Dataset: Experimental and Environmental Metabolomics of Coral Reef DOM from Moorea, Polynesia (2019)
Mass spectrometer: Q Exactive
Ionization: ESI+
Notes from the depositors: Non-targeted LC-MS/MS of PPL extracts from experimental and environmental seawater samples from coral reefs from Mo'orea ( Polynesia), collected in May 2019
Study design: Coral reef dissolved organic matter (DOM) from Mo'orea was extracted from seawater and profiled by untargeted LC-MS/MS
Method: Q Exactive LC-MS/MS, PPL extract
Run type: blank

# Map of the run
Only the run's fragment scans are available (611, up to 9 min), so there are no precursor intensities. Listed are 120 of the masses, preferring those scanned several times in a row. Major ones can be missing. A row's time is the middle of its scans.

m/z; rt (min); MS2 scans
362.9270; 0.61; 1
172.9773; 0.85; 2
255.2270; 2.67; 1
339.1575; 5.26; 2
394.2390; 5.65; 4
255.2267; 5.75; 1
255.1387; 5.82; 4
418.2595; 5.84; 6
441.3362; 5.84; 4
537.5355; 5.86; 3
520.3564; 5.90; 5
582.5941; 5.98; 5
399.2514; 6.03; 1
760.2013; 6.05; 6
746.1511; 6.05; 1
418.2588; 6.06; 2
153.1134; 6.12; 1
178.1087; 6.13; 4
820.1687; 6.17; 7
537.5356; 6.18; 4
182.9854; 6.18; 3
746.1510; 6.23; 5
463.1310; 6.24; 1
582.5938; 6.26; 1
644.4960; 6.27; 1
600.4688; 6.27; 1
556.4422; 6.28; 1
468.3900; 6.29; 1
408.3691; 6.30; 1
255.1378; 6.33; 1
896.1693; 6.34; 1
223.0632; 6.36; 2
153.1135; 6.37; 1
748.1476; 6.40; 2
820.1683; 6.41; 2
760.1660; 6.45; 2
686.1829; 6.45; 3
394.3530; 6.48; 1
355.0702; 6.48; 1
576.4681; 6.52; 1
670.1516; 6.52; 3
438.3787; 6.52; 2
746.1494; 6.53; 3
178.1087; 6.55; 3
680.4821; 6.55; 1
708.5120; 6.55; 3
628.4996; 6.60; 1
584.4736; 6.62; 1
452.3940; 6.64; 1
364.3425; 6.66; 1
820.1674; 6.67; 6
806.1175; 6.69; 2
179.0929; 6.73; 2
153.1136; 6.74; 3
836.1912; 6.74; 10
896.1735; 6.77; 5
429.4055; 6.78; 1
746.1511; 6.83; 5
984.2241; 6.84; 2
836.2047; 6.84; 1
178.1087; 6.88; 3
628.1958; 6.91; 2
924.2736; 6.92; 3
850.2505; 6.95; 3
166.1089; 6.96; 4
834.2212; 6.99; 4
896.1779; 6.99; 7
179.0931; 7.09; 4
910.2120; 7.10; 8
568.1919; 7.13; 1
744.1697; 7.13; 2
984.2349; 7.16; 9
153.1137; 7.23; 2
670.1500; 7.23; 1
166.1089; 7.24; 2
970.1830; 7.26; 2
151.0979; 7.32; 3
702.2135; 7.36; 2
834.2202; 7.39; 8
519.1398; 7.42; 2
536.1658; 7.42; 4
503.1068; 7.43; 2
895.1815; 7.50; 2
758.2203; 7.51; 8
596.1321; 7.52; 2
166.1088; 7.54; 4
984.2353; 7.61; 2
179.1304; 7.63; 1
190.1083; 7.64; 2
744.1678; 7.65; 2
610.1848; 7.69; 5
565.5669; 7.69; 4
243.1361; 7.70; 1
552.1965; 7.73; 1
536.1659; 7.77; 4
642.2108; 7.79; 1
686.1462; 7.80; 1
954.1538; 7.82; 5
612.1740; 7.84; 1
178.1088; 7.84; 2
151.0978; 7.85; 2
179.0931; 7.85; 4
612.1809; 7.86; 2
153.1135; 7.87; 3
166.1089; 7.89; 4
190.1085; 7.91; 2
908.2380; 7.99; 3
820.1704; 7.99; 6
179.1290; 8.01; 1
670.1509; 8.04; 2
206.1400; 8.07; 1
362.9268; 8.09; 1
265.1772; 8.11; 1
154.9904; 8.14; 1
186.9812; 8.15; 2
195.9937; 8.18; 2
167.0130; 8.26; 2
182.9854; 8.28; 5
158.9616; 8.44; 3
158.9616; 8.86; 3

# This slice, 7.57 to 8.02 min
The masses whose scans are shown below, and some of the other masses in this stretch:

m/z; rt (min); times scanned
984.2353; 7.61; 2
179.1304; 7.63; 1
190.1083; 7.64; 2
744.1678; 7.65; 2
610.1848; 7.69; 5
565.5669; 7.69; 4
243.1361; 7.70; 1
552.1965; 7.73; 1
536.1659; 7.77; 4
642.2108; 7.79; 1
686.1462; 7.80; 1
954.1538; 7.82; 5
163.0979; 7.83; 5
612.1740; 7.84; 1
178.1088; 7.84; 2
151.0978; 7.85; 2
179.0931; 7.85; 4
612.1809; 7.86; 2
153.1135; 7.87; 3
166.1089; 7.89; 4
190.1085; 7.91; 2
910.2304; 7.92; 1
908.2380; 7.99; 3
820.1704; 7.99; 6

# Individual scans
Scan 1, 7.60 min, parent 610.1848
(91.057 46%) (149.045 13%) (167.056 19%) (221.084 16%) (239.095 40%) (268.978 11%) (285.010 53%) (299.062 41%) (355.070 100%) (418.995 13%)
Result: Likely siloxane background ion.

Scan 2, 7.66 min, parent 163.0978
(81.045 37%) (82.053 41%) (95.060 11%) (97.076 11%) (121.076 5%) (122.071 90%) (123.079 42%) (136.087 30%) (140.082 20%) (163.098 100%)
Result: The ion is C8H11N4+.
Peaks:
  m/z 163.098 C8H11N4+ (precursor)
  m/z 136.087 C7H10N3+ (loss of HCN)
  m/z 123.079 C6H9N3+•
  m/z 122.071 C6H8N3+ (loss of C2H3N)
  m/z 121.076 C7H9N2+ (loss of CH2N2)
  m/z 97.076 C5H9N2+ (loss of C3H2N2)
  m/z 95.060 C5H7N2+ (loss of C3H4N2)
  m/z 81.045 C4H5N2+ (loss of C4H6N2)

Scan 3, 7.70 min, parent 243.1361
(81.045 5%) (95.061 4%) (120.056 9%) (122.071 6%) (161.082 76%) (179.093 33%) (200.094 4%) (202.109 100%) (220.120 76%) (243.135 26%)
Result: Best ion formula, uncertain: C12H15N6+. This ion alone may not settle the call.
Peaks:
  m/z 243.135 C12H15N6+ (precursor)
  m/z 202.109 C10H12N5+ (loss of C2H3N)
  m/z 200.094 C10H10N5+ (loss of C2H5N)
  m/z 161.082 C8H9N4+ (loss of C4H6N2)
  m/z 122.071 C6H8N3+
  m/z 120.056 C6H6N3+
  m/z 95.061 C5H7N2+
  m/z 81.045 C4H5N2+

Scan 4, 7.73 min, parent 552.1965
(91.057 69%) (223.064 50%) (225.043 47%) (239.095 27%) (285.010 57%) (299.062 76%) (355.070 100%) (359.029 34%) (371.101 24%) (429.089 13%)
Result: Likely siloxane background ion.

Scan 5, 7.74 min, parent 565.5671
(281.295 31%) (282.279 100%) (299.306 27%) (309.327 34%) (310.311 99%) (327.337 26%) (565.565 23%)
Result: [M+H]+ of C36H72N2O2; probably N-[2-(hexadecanoylamino)ethyl]octadecanamide, CCCCCCCCCCCCCCCCCC(=O)NCCNC(=O)CCCCCCCCCCCCCCC or a near isomer. Likely class: Fatty Acyls.
Peaks:
  m/z 565.565 C36H73N2O2+ (precursor)
  m/z 327.337 C20H43N2O+
  m/z 310.311 C20H40NO+
  m/z 309.327 C20H41N2+
  m/z 299.306 C18H39N2O+
  m/z 282.279 C18H36NO+
  m/z 281.295 C18H37N2+

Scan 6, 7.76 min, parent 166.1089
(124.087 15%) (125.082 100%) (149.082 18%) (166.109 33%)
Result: The ion is C7H12N5+.
Peaks:
  m/z 166.109 C7H12N5+ (precursor)
  m/z 149.082 C7H9N4+ (loss of NH3)
  m/z 125.082 C5H9N4+ (loss of C2H3N)
  m/z 124.087 C6H10N3+ (loss of CH2N2)

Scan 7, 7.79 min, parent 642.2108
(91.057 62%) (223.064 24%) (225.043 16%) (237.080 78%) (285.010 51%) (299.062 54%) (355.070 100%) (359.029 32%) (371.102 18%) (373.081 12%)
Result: Likely siloxane background ion.

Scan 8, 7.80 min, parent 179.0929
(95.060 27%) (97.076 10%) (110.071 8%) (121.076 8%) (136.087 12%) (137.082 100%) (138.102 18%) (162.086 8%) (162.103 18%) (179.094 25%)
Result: C8H11N4O+; most likely C8H10N4O as [M+H]+. No structure assigned.
Peaks:
  m/z 179.094 C8H11N4O+ (precursor)
  m/z 137.082 C6H9N4+ (loss of C2H2O)
  m/z 136.087 C7H10N3+ (loss of HNCO)
  m/z 121.076 C7H9N2+ (loss of CH2N2O)
  m/z 110.071 C5H8N3+ (loss of C3H3NO)
  m/z 97.076 C5H9N2+ (loss of C3H2N2O)
  m/z 95.060 C5H7N2+ (loss of C3H4N2O)

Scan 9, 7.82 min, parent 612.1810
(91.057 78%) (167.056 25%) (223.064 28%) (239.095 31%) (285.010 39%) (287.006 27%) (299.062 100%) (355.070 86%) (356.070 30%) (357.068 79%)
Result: Likely siloxane background ion. A better scan would help confirm this.

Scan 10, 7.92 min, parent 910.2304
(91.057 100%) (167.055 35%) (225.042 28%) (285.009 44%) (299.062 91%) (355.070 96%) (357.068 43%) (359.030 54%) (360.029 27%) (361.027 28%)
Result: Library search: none. No confident formula.

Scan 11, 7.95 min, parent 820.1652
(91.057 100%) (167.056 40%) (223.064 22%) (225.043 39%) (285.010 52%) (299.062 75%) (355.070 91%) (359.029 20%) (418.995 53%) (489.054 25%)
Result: Likely siloxane background ion.

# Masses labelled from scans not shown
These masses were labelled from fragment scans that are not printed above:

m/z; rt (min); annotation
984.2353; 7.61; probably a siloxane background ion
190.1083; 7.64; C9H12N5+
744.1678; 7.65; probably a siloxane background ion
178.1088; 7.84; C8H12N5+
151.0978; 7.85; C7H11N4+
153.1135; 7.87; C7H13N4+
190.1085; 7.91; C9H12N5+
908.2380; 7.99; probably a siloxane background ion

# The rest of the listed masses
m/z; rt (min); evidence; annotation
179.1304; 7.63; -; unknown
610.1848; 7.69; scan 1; probably a siloxane background ion
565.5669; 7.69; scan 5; likely N-[2-(hexadecanoylamino)ethyl]octadecanamide or an isomer, C36H72N2O2 [M+H]+, usually a lab contaminant
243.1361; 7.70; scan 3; tentatively C12H15N6+
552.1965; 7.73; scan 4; probably a siloxane background ion
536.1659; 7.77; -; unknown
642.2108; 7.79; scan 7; probably a siloxane background ion
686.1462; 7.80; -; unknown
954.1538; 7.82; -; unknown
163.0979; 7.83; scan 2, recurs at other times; C8H11N4+ (perhaps background, or a peak's tail)
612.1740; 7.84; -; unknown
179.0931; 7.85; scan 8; probably C8H10N4O [M+H]+
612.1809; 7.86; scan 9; probably a siloxane background ion
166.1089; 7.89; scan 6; C7H12N5+
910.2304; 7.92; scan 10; unknown
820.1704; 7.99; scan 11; probably a siloxane background ion